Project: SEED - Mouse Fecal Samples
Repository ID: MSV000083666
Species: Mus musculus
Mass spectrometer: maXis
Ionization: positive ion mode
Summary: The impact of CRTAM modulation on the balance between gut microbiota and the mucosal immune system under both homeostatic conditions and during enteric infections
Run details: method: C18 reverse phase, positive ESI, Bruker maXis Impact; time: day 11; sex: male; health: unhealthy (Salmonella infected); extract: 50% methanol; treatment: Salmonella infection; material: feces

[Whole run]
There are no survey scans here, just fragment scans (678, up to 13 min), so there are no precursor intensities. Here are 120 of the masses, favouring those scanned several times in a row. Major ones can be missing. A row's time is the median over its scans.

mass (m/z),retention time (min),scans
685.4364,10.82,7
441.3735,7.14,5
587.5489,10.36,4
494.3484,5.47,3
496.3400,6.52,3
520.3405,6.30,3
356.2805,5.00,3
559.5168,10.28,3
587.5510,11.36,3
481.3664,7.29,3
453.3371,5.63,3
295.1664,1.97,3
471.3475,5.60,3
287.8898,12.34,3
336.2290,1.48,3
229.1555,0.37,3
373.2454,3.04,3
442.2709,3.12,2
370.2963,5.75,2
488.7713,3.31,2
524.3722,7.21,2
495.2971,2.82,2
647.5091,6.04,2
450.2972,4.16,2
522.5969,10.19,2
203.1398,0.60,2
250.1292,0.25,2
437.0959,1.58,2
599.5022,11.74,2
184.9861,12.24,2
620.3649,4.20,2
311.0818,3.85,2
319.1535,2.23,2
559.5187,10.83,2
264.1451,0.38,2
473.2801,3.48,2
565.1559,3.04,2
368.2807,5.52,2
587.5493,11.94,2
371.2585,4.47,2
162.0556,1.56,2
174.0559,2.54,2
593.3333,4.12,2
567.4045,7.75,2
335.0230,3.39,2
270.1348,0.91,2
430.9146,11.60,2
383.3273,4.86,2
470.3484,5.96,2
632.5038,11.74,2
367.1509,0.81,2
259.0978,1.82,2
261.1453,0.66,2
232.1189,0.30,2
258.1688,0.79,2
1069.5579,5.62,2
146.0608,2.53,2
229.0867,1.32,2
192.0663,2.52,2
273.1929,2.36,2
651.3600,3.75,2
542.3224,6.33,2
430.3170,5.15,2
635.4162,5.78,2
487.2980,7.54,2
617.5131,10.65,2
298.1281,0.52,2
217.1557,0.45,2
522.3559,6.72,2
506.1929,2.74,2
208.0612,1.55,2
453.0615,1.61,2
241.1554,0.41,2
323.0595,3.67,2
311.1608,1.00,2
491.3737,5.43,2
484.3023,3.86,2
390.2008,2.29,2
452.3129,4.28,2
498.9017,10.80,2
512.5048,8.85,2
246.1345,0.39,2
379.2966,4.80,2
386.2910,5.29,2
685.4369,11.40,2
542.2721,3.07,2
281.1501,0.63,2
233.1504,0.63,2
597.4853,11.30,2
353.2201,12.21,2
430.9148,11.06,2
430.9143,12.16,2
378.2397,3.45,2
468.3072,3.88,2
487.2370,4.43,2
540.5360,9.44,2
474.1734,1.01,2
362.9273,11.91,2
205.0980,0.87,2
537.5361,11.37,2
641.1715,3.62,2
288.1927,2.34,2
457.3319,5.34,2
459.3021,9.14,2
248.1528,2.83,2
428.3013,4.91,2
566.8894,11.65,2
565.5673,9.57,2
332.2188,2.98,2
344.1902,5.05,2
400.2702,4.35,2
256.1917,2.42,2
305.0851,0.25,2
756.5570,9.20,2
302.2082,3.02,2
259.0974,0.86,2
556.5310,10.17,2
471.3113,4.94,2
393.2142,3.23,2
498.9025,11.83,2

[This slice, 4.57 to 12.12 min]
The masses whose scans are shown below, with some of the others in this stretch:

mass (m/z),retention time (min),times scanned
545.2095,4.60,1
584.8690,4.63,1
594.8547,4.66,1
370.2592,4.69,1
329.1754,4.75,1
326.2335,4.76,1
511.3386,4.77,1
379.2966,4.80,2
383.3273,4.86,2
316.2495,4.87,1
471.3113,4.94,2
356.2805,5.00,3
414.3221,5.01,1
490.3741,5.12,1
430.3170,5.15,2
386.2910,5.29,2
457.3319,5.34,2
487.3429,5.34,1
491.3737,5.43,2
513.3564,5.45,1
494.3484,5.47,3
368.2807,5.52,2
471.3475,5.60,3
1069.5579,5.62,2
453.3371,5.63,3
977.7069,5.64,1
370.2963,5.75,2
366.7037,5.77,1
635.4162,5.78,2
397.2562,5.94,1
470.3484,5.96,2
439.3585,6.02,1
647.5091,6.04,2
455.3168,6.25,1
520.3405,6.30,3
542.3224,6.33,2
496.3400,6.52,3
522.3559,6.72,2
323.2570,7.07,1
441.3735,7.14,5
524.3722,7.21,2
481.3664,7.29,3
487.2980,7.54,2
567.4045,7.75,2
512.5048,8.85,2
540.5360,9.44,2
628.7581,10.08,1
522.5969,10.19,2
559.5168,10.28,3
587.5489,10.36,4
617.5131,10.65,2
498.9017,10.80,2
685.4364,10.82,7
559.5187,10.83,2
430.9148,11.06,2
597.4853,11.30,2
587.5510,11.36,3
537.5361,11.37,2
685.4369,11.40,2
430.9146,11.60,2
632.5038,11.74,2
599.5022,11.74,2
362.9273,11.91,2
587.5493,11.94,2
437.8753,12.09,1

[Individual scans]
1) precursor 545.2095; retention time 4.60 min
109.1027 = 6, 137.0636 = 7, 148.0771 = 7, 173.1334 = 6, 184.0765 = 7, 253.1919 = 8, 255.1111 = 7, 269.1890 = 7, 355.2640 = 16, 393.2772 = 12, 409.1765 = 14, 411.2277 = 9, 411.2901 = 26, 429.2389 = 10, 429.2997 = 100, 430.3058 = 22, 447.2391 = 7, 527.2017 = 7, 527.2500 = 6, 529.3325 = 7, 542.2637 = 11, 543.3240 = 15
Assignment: Low-mass fragments fit 173.1334 C13H17+. Formula: undetermined. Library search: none.

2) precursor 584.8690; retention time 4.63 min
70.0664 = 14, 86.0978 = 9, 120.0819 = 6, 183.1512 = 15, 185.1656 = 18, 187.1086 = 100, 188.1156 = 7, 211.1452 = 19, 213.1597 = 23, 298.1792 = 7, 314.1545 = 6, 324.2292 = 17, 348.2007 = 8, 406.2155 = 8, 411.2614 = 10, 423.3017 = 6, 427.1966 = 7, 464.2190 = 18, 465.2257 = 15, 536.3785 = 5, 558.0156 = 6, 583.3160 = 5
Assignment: Low-mass fragments fit 120.0819 C8H10N+, 86.0978 C5H12N+. Formula: undetermined. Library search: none.

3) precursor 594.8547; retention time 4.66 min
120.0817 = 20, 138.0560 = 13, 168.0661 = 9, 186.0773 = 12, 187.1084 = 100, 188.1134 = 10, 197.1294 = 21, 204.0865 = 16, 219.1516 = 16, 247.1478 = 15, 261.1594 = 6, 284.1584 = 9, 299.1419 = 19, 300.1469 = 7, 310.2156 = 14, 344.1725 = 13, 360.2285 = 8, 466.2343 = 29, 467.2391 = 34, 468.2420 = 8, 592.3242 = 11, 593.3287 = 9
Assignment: Low-mass fragments fit 138.0560 C7H8NO2+, 120.0817 C8H10N+. Formula: undetermined. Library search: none.

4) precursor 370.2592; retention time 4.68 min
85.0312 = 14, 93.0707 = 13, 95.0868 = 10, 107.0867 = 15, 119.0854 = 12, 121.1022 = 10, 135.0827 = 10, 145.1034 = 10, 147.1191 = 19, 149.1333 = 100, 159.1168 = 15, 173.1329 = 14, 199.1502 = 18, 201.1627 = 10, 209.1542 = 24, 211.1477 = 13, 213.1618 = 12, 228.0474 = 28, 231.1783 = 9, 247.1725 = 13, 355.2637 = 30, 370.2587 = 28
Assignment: Tentative composition C20H36NO5+.
Annotated peaks: 93.0707 C7H9+; 95.0868 C7H11+; 107.0867 C8H11+; 119.0854 C9H11+; 121.1022 C9H13+; 149.1333 C11H17+; 159.1168 C12H15+; 173.1329 C13H17+; 199.1502 C15H19+; 209.1542 C13H21O2+; 370.2587 C20H36NO5+ (precursor)

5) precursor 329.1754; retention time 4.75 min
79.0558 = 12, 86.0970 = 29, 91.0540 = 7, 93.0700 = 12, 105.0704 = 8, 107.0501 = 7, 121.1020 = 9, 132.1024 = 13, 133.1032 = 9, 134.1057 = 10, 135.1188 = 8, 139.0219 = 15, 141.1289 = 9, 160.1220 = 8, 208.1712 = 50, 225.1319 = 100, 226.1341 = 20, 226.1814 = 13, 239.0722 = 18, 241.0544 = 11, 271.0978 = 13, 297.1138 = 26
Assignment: Low-mass fragments fit 141.1289 C9H17O+, 121.1020 C9H13+, 107.0501 C7H7O+, 105.0704 C8H9+, 93.0700 C7H9+, 91.0540 C7H7+, 86.0970 C5H12N+. Formula: undetermined. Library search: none.

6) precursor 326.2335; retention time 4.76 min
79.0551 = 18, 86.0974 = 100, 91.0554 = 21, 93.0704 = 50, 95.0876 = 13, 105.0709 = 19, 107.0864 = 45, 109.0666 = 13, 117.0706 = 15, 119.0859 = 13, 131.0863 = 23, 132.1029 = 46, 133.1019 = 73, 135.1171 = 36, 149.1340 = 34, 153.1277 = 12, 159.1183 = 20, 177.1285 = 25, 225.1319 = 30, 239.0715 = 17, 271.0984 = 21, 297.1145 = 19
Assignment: Ion formula C18H32NO4+; adduct and structure open. Likely class: Carboxylic acids and derivatives.
Annotated peaks: 79.0551 C6H7+; 86.0974 C5H12N+; 91.0554 C7H7+; 93.0704 C7H9+; 105.0709 C8H9+; 107.0864 C8H11+; 117.0706 C9H9+; 119.0859 C9H11+; 131.0863 C10H11+; 132.1029 C6H14NO2+; 133.1019 C10H13+; 135.1171 C10H15+; 149.1340 C11H17+; 153.1277 C10H17O+; 159.1183 C12H15+; 177.1285 C12H17O+
Candidates for C18H31NO4 [M+H]+, with the chance of each: N-<9,10-dihydrojasmonoyl>-(S)-isoleucine, CCCCCC1C(=O)CCC1CC(=O)NC(C(=O)O)C(C)CC: 21%; not listed: 79%

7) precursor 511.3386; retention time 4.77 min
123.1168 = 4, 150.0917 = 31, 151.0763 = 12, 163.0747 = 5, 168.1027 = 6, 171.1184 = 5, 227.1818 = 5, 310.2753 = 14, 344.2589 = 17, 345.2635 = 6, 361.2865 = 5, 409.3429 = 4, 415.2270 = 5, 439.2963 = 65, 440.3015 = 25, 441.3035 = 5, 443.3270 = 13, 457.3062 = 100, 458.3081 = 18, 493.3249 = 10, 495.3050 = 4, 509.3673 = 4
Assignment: Likely formula C27H46N2O7 ([M+H]+, ion C27H47N2O7+).
Annotated peaks: 123.1168 C9H15+; 150.0917 C9H12NO+; 151.0763 C9H11O2+; 168.1027 C9H14NO2+; 171.1184 C13H15+; 227.1818 C17H23+; 310.2753 C19H36NO2+; 344.2589 C22H34NO2+; 361.2865 C22H37N2O2+; 409.3429 C24H45N2O3+; 439.2963 C27H39N2O3+

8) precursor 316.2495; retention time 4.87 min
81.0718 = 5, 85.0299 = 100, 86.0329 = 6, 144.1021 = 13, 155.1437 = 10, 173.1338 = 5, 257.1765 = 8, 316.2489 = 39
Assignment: Lipid CAR 10:0 (C17H33NO4, [M+H]+), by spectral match. Branching and the place of the chain on the backbone are not determined. Class: acylcarnitine.
Annotated peaks: 144.1021 C7H14NO2+; 155.1437 C10H19O+; 257.1765 C14H25O4+ (C3H9N lost); 316.2489 C17H34NO4+ (precursor)

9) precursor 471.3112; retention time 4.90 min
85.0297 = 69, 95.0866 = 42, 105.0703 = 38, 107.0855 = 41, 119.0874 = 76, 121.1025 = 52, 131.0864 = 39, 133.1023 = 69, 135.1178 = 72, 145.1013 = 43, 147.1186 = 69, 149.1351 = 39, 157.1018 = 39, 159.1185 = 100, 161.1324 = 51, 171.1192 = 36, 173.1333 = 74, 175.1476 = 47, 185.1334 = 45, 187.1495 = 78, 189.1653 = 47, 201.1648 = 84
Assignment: Ion formula C29H43O5+; adduct and structure open.
Annotated peaks: 85.0297 C4H5O2+; 95.0866 C7H11+; 105.0703 C8H9+; 107.0855 C8H11+; 121.1025 C9H13+; 131.0864 C10H11+; 133.1023 C10H13+; 135.1178 C10H15+; 145.1013 C11H13+; 157.1018 C12H13+; 159.1185 C12H15+; 161.1324 C12H17+; 173.1333 C13H17+; 185.1334 C14H17+; 187.1495 C14H19+; 189.1653 C14H21+; 201.1648 C15H21+

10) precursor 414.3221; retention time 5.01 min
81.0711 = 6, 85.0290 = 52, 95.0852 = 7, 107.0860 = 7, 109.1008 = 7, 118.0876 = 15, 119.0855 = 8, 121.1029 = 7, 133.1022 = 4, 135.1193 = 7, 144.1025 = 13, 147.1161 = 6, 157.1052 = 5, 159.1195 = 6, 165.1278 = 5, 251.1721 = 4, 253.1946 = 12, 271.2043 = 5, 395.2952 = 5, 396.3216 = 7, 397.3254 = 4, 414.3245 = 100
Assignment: acylcarnitine; CAR 16:1;O; C23H43NO5; [M+H]+. Only the carbons, unsaturation and extra oxygens of the chain are known.
Annotated peaks: 81.0711 C6H9+; 85.0290 C4H5O2+; 95.0852 C7H11+; 107.0860 C8H11+; 109.1008 C8H13+; 118.0876 C5H12NO2+; 119.0855 C9H11+; 133.1022 C10H13+; 144.1025 C7H14NO2+; 165.1278 C11H17O+; 414.3245 C23H44NO5+ (precursor)

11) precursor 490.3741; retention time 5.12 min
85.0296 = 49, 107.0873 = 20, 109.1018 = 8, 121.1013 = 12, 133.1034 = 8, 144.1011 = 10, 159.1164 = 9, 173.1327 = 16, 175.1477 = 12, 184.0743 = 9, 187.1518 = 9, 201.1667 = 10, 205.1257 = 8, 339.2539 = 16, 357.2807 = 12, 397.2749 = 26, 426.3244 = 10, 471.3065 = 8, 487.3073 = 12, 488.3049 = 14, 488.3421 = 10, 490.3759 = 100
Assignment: Low-mass fragments fit 173.1327 C13H17+, 121.1013 C9H13+, 109.1018 C8H13+, 85.0296 C4H5O2+. Formula: undetermined. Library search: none.

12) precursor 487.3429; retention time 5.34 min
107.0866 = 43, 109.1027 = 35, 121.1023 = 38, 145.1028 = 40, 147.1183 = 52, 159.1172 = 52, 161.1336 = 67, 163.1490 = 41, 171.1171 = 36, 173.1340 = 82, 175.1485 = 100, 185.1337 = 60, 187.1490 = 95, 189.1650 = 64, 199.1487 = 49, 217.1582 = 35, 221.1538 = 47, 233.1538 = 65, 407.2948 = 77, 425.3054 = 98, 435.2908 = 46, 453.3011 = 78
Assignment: Likely formula C30H46O5 ([M+H]+, ion C30H47O5+).
Annotated peaks: 107.0866 C8H11+; 109.1027 C8H13+; 121.1023 C9H13+; 145.1028 C11H13+; 147.1183 C11H15+; 159.1172 C12H15+; 161.1336 C12H17+; 163.1490 C12H19+; 171.1171 C13H15+; 173.1340 C13H17+; 175.1485 C13H19+; 185.1337 C14H17+; 187.1490 C14H19+; 189.1650 C14H21+; 199.1487 C15H19+; 221.1538 C14H21O2+; 233.1538 C15H21O2+; 407.2948 C28H39O2+; 425.3054 C28H41O3+ (C2H6O2 lost); 435.2908 C29H39O3+; 453.3011 C29H41O4+

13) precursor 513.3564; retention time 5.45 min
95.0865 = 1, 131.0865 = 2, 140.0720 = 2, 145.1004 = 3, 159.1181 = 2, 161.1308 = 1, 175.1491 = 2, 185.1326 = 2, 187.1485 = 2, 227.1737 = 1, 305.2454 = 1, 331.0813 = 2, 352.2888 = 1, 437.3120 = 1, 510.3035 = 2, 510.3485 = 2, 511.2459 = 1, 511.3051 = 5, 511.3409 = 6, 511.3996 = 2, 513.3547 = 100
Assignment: Ion formula C30H50NaO5+; adduct and structure open. This ion alone may not settle the call.

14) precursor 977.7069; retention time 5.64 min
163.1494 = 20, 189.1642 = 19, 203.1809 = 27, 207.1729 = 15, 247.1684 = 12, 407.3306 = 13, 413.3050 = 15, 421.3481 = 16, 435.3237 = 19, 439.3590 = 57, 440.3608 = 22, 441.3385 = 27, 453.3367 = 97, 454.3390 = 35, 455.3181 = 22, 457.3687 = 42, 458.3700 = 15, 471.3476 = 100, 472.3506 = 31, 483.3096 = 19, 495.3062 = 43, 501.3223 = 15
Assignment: Low-mass fragments fit 163.1494 C12H19+. Formula: undetermined. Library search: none.

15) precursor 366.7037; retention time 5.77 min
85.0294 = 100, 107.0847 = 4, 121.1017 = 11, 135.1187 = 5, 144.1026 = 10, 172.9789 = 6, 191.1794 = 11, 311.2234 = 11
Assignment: Low-mass fragments fit 121.1017 C9H13+, 85.0294 C4H5O2+. Formula: undetermined. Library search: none.

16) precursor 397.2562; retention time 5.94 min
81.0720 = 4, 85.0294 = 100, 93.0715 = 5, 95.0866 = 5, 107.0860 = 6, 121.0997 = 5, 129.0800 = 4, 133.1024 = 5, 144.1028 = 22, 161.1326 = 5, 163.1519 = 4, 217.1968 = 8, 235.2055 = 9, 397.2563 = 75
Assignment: Low-mass fragments fit 144.1028 C7H14NO2+, 133.1024 C10H13+, 107.0860 C8H11+, 95.0866 C7H11+, 85.0294 C4H5O2+. Formula: undetermined. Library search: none.

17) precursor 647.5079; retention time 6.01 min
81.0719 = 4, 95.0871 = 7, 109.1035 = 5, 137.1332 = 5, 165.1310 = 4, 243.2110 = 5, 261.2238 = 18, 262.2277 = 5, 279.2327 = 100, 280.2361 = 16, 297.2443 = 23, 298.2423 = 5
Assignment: Tentative composition C36H71O9+.
Annotated peaks: 137.1332 C10H17+; 243.2110 C18H27+; 261.2238 C18H29O+; 279.2327 C18H31O2+; 297.2443 C18H33O3+

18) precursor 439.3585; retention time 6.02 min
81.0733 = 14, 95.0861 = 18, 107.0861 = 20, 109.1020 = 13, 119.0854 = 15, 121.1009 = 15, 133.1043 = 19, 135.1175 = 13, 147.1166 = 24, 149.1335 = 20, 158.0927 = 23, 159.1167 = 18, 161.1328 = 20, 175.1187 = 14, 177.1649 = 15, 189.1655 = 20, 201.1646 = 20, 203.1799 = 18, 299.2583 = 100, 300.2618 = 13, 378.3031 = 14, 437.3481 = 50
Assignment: Ion formula C30H47O2+; adduct and structure open. Likely class: Prenol lipids.
Annotated peaks: 95.0861 C7H11+; 107.0861 C8H11+; 109.1020 C8H13+; 119.0854 C9H11+; 121.1009 C9H13+; 135.1175 C10H15+; 147.1166 C11H15+; 149.1335 C11H17+; 159.1167 C12H15+; 161.1328 C12H17+; 177.1649 C13H21+; 189.1655 C14H21+; 201.1646 C15H21+; 203.1799 C15H23+

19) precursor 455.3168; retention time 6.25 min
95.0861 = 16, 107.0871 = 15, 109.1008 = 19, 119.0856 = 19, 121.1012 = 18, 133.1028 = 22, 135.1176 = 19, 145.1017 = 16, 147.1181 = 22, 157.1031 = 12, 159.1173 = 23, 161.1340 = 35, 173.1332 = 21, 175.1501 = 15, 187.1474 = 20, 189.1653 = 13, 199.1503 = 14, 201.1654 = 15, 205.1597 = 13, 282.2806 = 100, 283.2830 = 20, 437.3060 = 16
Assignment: Ion formula C29H43O4+; adduct and structure open.
Annotated peaks: 95.0861 C7H11+; 109.1008 C8H13+; 119.0856 C9H11+; 121.1012 C9H13+; 133.1028 C10H13+; 135.1176 C10H15+; 145.1017 C11H13+; 147.1181 C11H15+; 159.1173 C12H15+; 161.1340 C12H17+; 173.1332 C13H17+; 189.1653 C14H21+; 201.1654 C15H21+; 205.1597 C14H21O+; 437.3060 C29H41O3+ (H2O lost)

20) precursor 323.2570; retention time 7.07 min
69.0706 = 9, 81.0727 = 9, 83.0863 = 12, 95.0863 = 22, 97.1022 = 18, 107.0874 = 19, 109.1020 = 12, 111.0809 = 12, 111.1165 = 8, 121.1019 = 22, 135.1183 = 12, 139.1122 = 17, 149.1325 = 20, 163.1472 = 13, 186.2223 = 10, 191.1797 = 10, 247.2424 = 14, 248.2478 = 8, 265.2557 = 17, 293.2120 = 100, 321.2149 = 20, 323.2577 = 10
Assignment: Tentative composition C18H36NaO3+.

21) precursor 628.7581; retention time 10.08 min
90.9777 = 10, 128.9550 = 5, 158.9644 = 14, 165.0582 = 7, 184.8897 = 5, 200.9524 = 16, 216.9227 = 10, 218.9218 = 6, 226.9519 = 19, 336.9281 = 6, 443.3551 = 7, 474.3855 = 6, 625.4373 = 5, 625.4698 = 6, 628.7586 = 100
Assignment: Likely inorganic or metal-containing ion.

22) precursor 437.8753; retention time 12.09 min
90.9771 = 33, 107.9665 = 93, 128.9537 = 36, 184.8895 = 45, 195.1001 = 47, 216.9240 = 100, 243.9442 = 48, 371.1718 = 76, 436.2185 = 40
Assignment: Likely inorganic or metal-containing ion.

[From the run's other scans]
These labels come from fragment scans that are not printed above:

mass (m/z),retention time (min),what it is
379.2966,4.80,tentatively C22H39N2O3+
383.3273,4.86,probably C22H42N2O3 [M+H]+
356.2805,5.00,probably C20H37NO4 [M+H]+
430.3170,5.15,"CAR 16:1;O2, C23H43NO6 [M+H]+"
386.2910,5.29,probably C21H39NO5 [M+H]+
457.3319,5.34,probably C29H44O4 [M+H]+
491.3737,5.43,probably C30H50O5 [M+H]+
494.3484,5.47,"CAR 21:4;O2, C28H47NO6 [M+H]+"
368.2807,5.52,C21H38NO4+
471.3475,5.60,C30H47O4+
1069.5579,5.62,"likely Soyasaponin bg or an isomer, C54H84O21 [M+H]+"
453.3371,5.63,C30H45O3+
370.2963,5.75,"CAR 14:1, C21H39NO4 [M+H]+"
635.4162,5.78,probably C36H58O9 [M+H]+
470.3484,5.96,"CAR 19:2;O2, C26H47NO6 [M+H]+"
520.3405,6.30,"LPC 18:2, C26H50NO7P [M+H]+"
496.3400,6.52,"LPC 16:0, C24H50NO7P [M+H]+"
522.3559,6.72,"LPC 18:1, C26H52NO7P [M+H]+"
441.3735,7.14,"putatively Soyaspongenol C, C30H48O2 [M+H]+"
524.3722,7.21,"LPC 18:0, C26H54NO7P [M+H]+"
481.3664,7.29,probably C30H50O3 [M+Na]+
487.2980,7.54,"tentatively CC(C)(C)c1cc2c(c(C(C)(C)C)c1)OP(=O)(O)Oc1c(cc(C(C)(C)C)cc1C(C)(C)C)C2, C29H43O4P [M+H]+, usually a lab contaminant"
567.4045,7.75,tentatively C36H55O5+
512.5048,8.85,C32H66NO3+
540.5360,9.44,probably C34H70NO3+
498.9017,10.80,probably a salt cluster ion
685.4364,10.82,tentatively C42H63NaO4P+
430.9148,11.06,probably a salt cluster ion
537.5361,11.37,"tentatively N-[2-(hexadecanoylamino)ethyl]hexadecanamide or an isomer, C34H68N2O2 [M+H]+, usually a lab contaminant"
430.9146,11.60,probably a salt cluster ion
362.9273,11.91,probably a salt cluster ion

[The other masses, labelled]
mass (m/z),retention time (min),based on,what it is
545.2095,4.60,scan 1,unlabelled
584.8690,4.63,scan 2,unlabelled
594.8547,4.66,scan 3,unlabelled
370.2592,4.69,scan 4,tentatively C20H36NO5+
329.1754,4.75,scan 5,unlabelled
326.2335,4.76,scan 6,C18H32NO4+
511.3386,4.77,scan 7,probably C27H46N2O7 [M+H]+
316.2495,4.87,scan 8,"putatively CAR 10:0, C17H33NO4 [M+H]+"
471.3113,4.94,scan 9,C29H43O5+
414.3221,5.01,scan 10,"CAR 16:1;O, C23H43NO5 [M+H]+"
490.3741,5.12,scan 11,unlabelled
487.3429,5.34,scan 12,probably C30H46O5 [M+H]+
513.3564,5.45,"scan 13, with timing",probably [M+Na]+ of the molecule that gives 491.3737 (C30H50O5)
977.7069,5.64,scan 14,unlabelled
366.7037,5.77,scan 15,unlabelled
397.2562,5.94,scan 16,unlabelled
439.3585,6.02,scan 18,C30H47O2+
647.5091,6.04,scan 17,tentatively C36H71O9+
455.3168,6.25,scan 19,C29H43O4+
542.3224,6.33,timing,probably [M+Na]+ of the molecule that gives 520.3405 (LPC 18:2)
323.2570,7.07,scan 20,tentatively C18H36NaO3+
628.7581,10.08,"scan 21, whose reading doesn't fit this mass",unlabelled
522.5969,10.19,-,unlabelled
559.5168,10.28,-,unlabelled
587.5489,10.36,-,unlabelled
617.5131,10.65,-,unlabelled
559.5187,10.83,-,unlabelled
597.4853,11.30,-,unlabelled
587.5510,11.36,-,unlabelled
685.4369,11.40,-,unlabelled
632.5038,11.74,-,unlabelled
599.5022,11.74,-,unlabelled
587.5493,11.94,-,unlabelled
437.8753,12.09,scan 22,probably an inorganic or metal-containing ion

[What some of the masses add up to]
- At 5.43 min, 2 masses probably come from one molecule, C30H50O5: 491.3737 [M+H]+ and 513.3564 [M+Na]+.
- At 6.30 min, 2 masses probably come from one molecule, LPC 18:2 (C26H50NO7P): 520.3405 [M+H]+ and 542.3224 [M+Na]+.